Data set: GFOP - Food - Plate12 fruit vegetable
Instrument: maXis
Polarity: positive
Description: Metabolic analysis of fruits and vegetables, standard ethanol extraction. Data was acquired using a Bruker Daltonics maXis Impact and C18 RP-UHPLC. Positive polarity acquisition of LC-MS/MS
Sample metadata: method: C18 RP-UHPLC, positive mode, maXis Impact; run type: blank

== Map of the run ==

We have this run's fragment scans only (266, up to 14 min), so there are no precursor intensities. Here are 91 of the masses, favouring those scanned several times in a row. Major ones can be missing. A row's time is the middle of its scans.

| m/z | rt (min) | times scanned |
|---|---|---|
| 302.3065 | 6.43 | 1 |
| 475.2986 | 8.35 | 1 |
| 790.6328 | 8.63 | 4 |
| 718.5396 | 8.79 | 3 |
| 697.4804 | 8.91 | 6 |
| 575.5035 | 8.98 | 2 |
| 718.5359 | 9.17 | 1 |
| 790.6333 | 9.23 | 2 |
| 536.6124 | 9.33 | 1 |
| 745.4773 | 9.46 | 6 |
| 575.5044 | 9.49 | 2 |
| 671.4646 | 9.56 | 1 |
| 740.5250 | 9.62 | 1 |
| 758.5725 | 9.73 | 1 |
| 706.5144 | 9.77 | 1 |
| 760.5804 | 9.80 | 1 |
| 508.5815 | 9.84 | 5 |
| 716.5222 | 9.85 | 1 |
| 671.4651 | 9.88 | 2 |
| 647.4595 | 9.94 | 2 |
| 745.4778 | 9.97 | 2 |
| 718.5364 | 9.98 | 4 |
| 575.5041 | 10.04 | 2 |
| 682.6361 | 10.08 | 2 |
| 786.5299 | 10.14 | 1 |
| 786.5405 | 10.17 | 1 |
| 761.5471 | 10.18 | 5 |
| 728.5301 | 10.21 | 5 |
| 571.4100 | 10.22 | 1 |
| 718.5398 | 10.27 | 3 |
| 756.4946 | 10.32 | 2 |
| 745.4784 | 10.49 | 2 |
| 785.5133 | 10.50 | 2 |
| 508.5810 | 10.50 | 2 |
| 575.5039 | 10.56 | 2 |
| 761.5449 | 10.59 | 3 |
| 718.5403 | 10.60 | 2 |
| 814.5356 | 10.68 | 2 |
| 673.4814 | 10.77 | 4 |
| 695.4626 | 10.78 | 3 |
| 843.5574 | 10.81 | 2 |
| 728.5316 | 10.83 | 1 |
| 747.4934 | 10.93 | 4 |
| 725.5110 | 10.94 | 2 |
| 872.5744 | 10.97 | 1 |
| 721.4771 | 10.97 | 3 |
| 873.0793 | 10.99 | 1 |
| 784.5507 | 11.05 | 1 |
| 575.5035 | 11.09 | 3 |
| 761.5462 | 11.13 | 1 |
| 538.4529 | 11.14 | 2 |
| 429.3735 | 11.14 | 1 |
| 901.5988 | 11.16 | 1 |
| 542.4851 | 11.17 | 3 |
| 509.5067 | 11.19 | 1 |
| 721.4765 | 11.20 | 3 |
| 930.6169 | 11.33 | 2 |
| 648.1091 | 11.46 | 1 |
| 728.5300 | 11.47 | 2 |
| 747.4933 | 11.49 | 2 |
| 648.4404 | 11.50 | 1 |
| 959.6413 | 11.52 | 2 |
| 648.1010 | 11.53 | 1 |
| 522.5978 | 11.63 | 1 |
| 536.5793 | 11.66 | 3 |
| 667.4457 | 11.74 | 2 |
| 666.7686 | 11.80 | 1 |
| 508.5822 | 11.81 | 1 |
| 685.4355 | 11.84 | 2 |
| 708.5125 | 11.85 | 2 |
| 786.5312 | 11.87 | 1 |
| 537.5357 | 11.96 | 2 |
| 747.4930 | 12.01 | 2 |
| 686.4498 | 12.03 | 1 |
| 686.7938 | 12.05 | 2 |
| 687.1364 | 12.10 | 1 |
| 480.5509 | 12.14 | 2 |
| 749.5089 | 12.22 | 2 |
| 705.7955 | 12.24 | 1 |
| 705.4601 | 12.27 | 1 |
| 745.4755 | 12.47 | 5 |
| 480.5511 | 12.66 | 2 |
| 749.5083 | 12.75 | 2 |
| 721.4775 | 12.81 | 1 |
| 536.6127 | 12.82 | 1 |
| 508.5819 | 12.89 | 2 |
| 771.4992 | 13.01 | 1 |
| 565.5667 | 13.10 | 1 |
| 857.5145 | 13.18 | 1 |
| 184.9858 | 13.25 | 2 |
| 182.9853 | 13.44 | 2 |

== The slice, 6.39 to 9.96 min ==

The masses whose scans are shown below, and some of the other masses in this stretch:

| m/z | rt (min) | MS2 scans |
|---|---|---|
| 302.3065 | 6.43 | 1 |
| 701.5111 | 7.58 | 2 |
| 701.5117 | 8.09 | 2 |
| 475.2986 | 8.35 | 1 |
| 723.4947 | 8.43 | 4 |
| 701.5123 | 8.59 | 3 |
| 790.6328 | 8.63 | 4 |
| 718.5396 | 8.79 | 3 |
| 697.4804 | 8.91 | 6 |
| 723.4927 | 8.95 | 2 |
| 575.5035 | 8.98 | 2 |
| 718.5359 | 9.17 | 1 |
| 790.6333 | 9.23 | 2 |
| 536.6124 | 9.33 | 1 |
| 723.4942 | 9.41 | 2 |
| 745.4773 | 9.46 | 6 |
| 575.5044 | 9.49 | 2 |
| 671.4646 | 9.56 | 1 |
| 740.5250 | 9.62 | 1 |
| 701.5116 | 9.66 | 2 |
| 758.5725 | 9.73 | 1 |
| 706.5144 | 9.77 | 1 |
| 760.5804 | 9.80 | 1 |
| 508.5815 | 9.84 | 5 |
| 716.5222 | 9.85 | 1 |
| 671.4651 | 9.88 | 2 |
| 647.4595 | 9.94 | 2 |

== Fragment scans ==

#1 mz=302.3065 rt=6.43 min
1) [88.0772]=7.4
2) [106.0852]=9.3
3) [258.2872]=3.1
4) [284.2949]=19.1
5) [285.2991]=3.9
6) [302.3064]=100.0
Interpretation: The ion is C18H40NO2+.
Fragment ions: 284.2949 C18H38NO+ loss of H2O; 302.3064 C18H40NO2+ (precursor)

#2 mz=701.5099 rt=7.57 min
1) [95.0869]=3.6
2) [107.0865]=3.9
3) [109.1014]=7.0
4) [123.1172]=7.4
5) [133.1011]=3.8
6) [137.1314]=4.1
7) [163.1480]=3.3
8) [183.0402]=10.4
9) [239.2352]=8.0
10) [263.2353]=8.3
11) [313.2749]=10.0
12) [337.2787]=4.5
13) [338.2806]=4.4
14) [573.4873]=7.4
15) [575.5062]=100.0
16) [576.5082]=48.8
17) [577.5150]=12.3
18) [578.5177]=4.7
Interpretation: Tentatively 1-palmitoyl-2-linoleoyl-glycero-3-phosphoethanol, CCCCCC=CCC=CCCCCCCCC(=O)OC(COC(=O)CCCCCCCCCCCCCCC)COP(=O)(O)OCC or a related isomer (C39H73O8P, [M+H]+). Likely class: Glycerophospholipids.
Fragment ions: 109.1014 C8H13+; 123.1172 C9H15+; 137.1314 C10H17+; 313.2749 C19H37O3+; 573.4873 C37H65O4+

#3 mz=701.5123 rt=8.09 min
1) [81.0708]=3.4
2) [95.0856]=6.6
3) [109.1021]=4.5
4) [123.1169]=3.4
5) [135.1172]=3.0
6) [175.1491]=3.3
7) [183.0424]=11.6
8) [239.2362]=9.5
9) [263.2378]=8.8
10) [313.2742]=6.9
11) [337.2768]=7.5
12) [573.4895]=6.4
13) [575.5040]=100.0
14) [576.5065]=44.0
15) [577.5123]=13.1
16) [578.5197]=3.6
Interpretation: Tentatively 1-palmitoyl-2-linoleoyl-glycero-3-phosphoethanol, CCCCCC=CCC=CCCCCCCCC(=O)OC(COC(=O)CCCCCCCCCCCCCCC)COP(=O)(O)OCC or a related isomer (C39H73O8P, [M+H]+). Likely class: Glycerophospholipids.
Fragment ions: 95.0856 C7H11+; 109.1021 C8H13+; 183.0424 C5H12O5P+; 239.2362 C16H31O+; 313.2742 C19H37O3+; 573.4895 C37H65O4+

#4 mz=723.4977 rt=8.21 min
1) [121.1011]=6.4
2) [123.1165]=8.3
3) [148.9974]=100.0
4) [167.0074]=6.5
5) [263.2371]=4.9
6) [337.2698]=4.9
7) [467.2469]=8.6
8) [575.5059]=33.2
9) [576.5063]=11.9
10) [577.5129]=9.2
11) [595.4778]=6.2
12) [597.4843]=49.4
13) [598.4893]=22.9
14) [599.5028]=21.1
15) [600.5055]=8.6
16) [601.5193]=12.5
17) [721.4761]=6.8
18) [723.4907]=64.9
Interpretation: Tentatively CCCCCC=CCC=CCCCCCCCC(=O)OCC(COP(=O)(O)OCC)OC(=O)CCCCCCCCCCCCCCC or a related isomer (C39H73O8P, [M+Na]+). Likely class: Glycerophospholipids.
Fragment ions: 121.1011 C9H13+; 123.1165 C9H15+; 148.9974 C2H7NaO4P+; 167.0074 C2H9NaO5P+; 337.2698 C19H38NaO3+; 599.5028 C37H68NaO4+; 601.5193 C37H70NaO4+; 723.4907 C39H73NaO8P+ (precursor)

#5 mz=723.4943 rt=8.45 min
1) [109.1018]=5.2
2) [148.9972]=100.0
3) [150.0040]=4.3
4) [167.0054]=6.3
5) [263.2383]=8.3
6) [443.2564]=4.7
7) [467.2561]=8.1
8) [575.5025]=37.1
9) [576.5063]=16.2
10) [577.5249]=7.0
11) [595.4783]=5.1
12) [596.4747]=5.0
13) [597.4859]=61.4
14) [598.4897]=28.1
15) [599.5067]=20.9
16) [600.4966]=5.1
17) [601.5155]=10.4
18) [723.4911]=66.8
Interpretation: Tentatively CCCCCC=CCC=CCCCCCCCC(=O)OCC(COP(=O)(O)OCC)OC(=O)CCCCCCCCCCCCCCC or a related isomer (C39H73O8P, [M+Na]+). Likely class: Glycerophospholipids.
Fragment ions: 109.1018 C8H13+; 148.9972 C2H7NaO4P+; 443.2564 C23H40O6P+; 467.2561 C23H41NaO6P+; 601.5155 C37H70NaO4+; 723.4911 C39H73NaO8P+ (precursor)

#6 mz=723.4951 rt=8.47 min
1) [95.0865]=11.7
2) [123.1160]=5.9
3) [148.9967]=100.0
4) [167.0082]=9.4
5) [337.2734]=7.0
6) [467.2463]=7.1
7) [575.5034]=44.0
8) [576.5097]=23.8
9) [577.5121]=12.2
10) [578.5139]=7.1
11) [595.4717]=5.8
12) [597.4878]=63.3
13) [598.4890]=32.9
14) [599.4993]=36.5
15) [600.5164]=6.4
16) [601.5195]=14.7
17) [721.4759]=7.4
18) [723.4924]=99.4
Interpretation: Tentatively CCCCCC=CCC=CCCCCCCCC(=O)OCC(COP(=O)(O)OCC)OC(=O)CCCCCCCCCCCCCCC or a related isomer (C39H73O8P, [M+Na]+). Likely class: Glycerophospholipids.
Fragment ions: 95.0865 C7H11+; 123.1160 C9H15+; 148.9967 C2H7NaO4P+; 167.0082 C2H9NaO5P+; 599.4993 C37H68NaO4+; 601.5195 C37H70NaO4+; 723.4924 C39H73NaO8P+ (precursor)

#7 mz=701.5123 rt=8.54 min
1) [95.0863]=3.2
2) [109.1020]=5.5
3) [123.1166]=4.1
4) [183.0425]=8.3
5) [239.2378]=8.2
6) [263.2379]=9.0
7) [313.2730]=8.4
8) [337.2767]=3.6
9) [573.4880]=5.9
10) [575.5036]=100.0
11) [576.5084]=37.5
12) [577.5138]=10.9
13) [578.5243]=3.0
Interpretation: Tentatively 1-palmitoyl-2-linoleoyl-glycero-3-phosphoethanol, CCCCCC=CCC=CCCCCCCCC(=O)OC(COC(=O)CCCCCCCCCCCCCCC)COP(=O)(O)OCC or a related isomer (C39H73O8P, [M+H]+). Likely class: Glycerophospholipids.
Fragment ions: 109.1020 C8H13+; 123.1166 C9H15+; 183.0425 C5H12O5P+; 239.2378 C16H31O+; 313.2730 C19H37O3+; 573.4880 C37H65O4+

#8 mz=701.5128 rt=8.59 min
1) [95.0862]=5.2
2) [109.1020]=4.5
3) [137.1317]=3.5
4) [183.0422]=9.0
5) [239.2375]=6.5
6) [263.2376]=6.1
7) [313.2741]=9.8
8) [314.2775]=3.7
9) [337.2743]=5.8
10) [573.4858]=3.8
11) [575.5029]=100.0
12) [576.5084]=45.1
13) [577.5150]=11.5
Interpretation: Tentatively 1-palmitoyl-2-linoleoyl-glycero-3-phosphoethanol, CCCCCC=CCC=CCCCCCCCC(=O)OC(COC(=O)CCCCCCCCCCCCCCC)COP(=O)(O)OCC or a related isomer (C39H73O8P, [M+H]+). Likely class: Glycerophospholipids.
Fragment ions: 95.0862 C7H11+; 109.1020 C8H13+; 183.0422 C5H12O5P+; 239.2375 C16H31O+; 313.2741 C19H37O3+; 337.2743 C21H37O3+

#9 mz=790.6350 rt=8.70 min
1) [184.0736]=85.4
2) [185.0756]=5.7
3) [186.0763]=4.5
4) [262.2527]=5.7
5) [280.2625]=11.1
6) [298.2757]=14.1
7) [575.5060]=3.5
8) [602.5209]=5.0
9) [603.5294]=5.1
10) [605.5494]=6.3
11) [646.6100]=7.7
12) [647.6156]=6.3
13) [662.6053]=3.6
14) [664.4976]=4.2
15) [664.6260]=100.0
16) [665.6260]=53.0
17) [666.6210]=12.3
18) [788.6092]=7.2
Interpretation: phosphatidylcholine; PC 36:0; C44H88NO8P; [M+H]+.
Fragment ions: 184.0736 C5H15NO4P+; 262.2527 C18H32N+; 280.2625 C18H34NO+; 298.2757 C18H36NO2+; 605.5494 C39H73O4+; 646.6100 C42H80NO3+; 664.6260 C42H82NO4+

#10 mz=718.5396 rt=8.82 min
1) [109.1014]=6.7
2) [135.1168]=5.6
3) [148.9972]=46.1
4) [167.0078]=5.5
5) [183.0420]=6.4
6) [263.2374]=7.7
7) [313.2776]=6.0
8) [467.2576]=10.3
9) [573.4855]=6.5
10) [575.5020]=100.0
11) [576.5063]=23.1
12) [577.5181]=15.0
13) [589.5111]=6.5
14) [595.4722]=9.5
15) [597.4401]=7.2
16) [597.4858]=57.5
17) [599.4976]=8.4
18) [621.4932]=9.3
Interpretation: 1-palmitoyl-2-linoleoyl-glycero-3-phosphoethanol, CCCCCC=CCC=CCCCCCCCC(=O)OC(COC(=O)CCCCCCCCCCCCCCC)COP(=O)(O)OCC or a close isomer (C39H73O8P, [M+NH4]+). Likely class: Glycerophospholipids.
Possible structures for C39H73O8P [M+NH4]+ (probability): 34% 1-palmitoyl-2-linoleoyl-glycero-3-phosphoethanol, CCCCCC=CCC=CCCCCCCCC(=O)OC(COC(=O)CCCCCCCCCCCCCCC)COP(=O)(O)OCC; 8% CCCCCC=CCC=CCCCCCCCC(=O)OCC(COP(=O)(O)OCC)OC(=O)CCCCCCCCCCCCCCC; 58% something else
Fragment ions: 109.1014 C8H13+; 135.1168 C10H15+; 183.0420 C5H12O5P+; 573.4855 C37H65O4+; 577.5181 C37H69O4+; 597.4858 C32H70O7P+

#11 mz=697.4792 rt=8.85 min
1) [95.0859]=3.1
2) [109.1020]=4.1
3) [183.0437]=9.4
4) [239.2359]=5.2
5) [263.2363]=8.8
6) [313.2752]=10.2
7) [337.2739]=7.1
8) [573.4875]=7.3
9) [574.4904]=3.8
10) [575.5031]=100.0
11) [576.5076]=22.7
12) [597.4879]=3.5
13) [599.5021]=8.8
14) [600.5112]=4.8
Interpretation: Formula candidates: C39H70O8P+, score 0.28.

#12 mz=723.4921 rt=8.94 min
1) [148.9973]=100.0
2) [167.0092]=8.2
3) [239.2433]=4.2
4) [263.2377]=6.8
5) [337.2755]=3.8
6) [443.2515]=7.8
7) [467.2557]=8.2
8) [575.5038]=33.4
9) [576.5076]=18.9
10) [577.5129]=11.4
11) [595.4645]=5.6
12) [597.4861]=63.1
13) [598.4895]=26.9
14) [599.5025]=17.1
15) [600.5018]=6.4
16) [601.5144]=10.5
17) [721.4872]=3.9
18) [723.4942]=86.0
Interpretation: Tentatively CCCCCC=CCC=CCCCCCCCC(=O)OCC(COP(=O)(O)OCC)OC(=O)CCCCCCCCCCCCCCC or a related isomer (C39H73O8P, [M+Na]+). Likely class: Glycerophospholipids.
Fragment ions: 148.9973 C2H7NaO4P+; 443.2515 C21H41NaO6P+; 467.2557 C23H41NaO6P+; 599.5025 C37H68NaO4+; 601.5144 C37H70NaO4+

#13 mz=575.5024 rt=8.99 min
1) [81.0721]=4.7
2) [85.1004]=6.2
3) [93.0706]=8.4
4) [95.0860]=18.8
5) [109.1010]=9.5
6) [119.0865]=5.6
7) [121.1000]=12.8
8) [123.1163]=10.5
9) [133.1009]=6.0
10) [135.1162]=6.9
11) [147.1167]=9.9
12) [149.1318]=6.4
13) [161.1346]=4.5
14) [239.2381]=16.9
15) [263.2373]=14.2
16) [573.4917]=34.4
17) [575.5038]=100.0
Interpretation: Tentative composition C37H67O4+.
Fragment ions: 85.1004 C6H13+; 93.0706 C7H9+; 95.0860 C7H11+; 109.1010 C8H13+; 119.0865 C9H11+; 123.1163 C9H15+; 133.1009 C10H13+; 135.1162 C10H15+; 147.1167 C11H15+; 149.1318 C11H17+; 239.2381 C16H31O+

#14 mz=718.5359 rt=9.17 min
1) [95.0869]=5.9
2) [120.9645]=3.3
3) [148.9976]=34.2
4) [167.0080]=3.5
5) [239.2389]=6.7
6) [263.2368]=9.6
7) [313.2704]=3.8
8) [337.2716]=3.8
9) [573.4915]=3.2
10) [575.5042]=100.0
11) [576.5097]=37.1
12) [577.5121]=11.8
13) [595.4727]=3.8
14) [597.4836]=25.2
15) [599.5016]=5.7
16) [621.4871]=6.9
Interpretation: The ion is C39H77NO8P+. Likely class: Glycerophospholipids.
Fragment ions: 597.4836 C32H70O7P+; 621.4871 C34H70O7P+ loss of C5H7NO

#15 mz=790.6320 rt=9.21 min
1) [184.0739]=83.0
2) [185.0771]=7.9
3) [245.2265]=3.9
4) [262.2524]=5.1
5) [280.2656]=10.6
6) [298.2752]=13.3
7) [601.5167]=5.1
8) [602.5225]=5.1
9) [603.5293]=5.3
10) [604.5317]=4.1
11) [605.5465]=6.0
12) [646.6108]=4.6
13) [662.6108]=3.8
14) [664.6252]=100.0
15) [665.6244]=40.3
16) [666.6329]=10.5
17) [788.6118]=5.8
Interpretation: PC 36:0, C44H88NO8P, [M+H]+; phosphatidylcholine by its class-specific fragments.
Fragment ions: 184.0739 C5H15NO4P+; 262.2524 C18H32N+; 298.2752 C18H36NO2+; 605.5465 C39H73O4+; 646.6108 C42H80NO3+; 664.6252 C42H82NO4+

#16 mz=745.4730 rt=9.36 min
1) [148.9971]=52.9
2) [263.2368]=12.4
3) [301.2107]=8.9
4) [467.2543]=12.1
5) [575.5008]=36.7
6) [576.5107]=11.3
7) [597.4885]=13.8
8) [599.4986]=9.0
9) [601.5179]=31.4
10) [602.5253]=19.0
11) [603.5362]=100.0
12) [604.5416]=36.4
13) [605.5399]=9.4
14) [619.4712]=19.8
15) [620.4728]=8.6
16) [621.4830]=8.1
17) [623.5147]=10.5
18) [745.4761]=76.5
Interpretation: Unknown.

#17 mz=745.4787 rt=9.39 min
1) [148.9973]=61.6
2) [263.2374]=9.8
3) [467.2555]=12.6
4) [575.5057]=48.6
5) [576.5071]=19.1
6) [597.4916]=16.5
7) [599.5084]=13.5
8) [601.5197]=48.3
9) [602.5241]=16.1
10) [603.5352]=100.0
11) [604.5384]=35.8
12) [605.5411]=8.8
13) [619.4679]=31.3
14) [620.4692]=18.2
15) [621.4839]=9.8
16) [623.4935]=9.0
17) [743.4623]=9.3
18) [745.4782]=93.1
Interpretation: Ion C41H71NaO8P+, likely [M+Na]+ of C41H71O8P; structure open. Likely class: Glycerophospholipids. This scan alone may not settle the call.
Fragment ions: 148.9973 C2H7NaO4P+; 597.4916 C39H65O4+; 603.5352 C39H71O4+; 621.4839 C39H66NaO4+; 745.4782 C41H71NaO8P+ (precursor)

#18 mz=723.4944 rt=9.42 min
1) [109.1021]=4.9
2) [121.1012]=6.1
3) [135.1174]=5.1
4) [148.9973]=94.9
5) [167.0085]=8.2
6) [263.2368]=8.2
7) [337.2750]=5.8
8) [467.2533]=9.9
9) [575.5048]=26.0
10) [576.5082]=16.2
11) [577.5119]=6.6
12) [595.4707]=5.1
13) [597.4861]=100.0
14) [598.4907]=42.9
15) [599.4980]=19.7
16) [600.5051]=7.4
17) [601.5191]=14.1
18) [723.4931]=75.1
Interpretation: Tentatively CCCCCC=CCC=CCCCCCCCC(=O)OCC(COP(=O)(O)OCC)OC(=O)CCCCCCCCCCCCCCC or a related isomer (C39H73O8P, [M+Na]+). Likely class: Glycerophospholipids.
Fragment ions: 109.1021 C8H13+; 121.1012 C9H13+; 135.1174 C10H15+; 148.9973 C2H7NaO4P+; 167.0085 C2H9NaO5P+; 337.2750 C21H37O3+; 467.2533 C23H41NaO6P+; 599.4980 C37H68NaO4+; 601.5191 C37H70NaO4+; 723.4931 C39H73NaO8P+ (precursor)

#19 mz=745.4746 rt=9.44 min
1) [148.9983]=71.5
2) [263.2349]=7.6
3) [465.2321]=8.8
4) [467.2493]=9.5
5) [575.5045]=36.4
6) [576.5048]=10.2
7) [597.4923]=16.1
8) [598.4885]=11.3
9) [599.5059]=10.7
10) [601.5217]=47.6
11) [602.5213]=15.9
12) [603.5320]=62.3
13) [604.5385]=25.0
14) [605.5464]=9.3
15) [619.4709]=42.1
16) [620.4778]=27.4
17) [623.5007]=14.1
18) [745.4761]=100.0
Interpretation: Ion C41H71NaO8P+, likely [M+Na]+ of C41H71O8P; structure open. Likely class: Glycerophospholipids. This scan alone may not settle the call.
Fragment ions: 148.9983 C2H7NaO4P+; 599.5059 C39H67O4+; 601.5217 C39H69O4+; 603.5320 C39H71O4+; 623.5007 C39H68NaO4+; 745.4761 C41H71NaO8P+ (precursor)

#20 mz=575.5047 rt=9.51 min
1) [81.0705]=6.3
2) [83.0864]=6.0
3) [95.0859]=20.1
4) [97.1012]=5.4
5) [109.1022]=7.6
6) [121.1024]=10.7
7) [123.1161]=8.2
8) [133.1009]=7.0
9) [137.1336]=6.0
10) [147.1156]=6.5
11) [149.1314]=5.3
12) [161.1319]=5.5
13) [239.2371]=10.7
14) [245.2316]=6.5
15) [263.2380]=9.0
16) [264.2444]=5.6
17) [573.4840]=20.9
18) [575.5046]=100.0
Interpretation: Tentative composition C37H67O4+.
Fragment ions: 81.0705 C6H9+; 83.0864 C6H11+; 95.0859 C7H11+; 97.1012 C7H13+; 109.1022 C8H13+; 123.1161 C9H15+; 133.1009 C10H13+; 149.1314 C11H17+; 161.1319 C12H17+; 239.2371 C16H31O+

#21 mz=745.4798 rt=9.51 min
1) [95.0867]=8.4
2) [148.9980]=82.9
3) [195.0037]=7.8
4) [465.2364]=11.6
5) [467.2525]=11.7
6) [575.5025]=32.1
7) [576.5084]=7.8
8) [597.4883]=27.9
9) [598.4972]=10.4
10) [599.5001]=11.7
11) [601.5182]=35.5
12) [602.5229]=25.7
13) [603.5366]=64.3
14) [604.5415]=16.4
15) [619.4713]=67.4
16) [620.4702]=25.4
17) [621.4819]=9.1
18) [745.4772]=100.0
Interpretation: Ion C41H71NaO8P+, likely [M+Na]+ of C41H71O8P; structure open. This scan alone may not settle the call.
Fragment ions: 148.9980 C2H7NaO4P+; 195.0037 C3H9NaO6P+; 465.2364 C23H39NaO6P+; 467.2525 C23H41NaO6P+; 598.4972 C39H66O4+•; 603.5366 C39H71O4+; 621.4819 C39H66NaO4+; 745.4772 C41H71NaO8P+ (precursor)

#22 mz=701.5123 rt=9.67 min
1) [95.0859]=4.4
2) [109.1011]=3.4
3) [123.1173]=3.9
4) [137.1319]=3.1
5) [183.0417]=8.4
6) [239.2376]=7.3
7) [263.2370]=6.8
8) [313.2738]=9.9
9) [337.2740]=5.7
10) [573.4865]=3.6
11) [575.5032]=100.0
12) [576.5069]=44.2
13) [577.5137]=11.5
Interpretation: Tentatively 1-palmitoyl-2-linoleoyl-glycero-3-phosphoethanol, CCCCCC=CCC=CCCCCCCCC(=O)OC(COC(=O)CCCCCCCCCCCCCCC)COP(=O)(O)OCC or a related isomer (C39H73O8P, [M+H]+).
Fragment ions: 95.0859 C7H11+; 183.0417 C5H12O5P+; 239.2376 C16H31O+; 313.2738 C19H37O3+; 337.2740 C21H37O3+

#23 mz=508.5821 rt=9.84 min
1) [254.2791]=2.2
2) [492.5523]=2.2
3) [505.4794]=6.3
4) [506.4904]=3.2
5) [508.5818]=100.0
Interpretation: Tentative composition C35H74N+. This scan alone may not settle the call.

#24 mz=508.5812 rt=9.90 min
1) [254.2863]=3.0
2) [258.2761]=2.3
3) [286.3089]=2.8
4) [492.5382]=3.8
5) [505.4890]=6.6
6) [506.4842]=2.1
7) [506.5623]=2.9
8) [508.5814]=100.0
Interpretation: Tentative composition C35H74N+. This scan alone may not settle the call.

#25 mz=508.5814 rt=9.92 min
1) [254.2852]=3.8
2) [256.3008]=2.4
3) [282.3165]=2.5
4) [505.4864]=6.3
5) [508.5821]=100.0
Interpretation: Tentative composition C35H74N+. Likely class: Organonitrogen compounds.
Possible structures (probability): 7% N-hexadecyl-N-methyloctadecan-1-amine, CCCCCCCCCCCCCCCCCCN(C)CCCCCCCCCCCCCCCC as [M+H]+; 4% dodecyl-ethyl-octadecyl-propylazanium, CCCCCCCCCCCCCCCCCC[N+](CC)(CCC)CCCCCCCCCCCC as [M]+; 3% dimethyl-octadecyl-pentadecylazanium, CCCCCCCCCCCCCCCCCC[N+](C)(C)CCCCCCCCCCCCCCC as [M]+; 3% trioctyl(undecyl)azanium, CCCCCCCCCCC[N+](CCCCCCCC)(CCCCCCCC)CCCCCCCC as [M]+; 83% something else
Fragment ions: 254.2852 C17H36N+; 256.3008 C17H38N+; 282.3165 C19H40N+; 508.5821 C35H74N+ (precursor)

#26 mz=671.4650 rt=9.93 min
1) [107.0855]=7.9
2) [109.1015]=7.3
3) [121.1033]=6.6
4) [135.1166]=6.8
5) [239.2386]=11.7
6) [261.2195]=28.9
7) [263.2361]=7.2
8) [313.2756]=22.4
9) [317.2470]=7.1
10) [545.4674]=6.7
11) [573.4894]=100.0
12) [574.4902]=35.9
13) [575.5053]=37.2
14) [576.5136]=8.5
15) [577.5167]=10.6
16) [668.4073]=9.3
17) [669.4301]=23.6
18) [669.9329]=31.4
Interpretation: Ion C37H68O8P+, likely [M+H]+ of C37H67O8P; structure open.
Fragment ions: 107.0855 C8H11+; 109.1015 C8H13+; 135.1166 C10H15+; 313.2756 C19H37O3+; 317.2470 C21H33O2+; 573.4894 C37H65O4+ loss of H3PO4

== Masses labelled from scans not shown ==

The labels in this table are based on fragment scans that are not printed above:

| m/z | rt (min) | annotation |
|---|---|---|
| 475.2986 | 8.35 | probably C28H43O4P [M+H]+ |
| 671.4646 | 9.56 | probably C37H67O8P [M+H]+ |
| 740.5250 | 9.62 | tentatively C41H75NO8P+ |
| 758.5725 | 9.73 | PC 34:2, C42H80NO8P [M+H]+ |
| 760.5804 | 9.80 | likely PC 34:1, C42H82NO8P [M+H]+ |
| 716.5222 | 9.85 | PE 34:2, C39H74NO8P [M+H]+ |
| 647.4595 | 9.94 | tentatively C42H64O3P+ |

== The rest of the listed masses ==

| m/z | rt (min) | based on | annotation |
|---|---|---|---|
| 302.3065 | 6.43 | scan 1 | C18H40NO2+ |
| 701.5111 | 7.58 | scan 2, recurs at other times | tentatively 1-palmitoyl-2-linoleoyl-glycero-3-phosphoethanol or an isomer, C39H73O8P [M+H]+ (perhaps background, or a peak's tail) |
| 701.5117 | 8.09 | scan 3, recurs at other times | tentatively 1-palmitoyl-2-linoleoyl-glycero-3-phosphoethanol or an isomer, C39H73O8P [M+H]+ (perhaps background, or a peak's tail) |
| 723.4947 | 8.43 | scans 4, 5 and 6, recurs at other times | tentatively CCCCCC=CCC=CCCCCCCCC(=O)OCC(COP(=O)(O)OCC)OC(=O)CCCCCCCCCCCCCCC or an isomer, C39H73O8P [M+Na]+ (perhaps background, or a peak's tail) |
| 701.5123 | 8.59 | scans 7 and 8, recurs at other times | tentatively 1-palmitoyl-2-linoleoyl-glycero-3-phosphoethanol or an isomer, C39H73O8P [M+H]+ (perhaps background, or a peak's tail) |
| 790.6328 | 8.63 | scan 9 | PC 36:0, C44H88NO8P [M+H]+ |
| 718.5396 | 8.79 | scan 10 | 1-palmitoyl-2-linoleoyl-glycero-3-phosphoethanol or an isomer, C39H73O8P [M+NH4]+ |
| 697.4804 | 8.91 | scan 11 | unassigned |
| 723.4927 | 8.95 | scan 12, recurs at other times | tentatively CCCCCC=CCC=CCCCCCCCC(=O)OCC(COP(=O)(O)OCC)OC(=O)CCCCCCCCCCCCCCC or an isomer, C39H73O8P [M+Na]+ (perhaps background, or a peak's tail) |
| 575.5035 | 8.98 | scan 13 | tentatively C37H67O4+ |
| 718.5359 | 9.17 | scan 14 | C39H77NO8P+ |
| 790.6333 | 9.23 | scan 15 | PC 36:0, C44H88NO8P [M+H]+ |
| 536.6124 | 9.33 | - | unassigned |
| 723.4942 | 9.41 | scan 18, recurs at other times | tentatively CCCCCC=CCC=CCCCCCCCC(=O)OCC(COP(=O)(O)OCC)OC(=O)CCCCCCCCCCCCCCC or an isomer, C39H73O8P [M+Na]+ (perhaps background, or a peak's tail) |
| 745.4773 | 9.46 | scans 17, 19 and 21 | probably C41H71O8P [M+Na]+ |
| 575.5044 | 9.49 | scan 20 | tentatively C37H67O4+ |
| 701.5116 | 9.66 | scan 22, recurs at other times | tentatively 1-palmitoyl-2-linoleoyl-glycero-3-phosphoethanol or an isomer, C39H73O8P [M+H]+ (perhaps background, or a peak's tail) |
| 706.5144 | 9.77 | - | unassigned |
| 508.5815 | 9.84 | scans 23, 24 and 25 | tentatively C35H74N+ |
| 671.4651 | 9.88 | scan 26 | probably C37H67O8P [M+H]+ |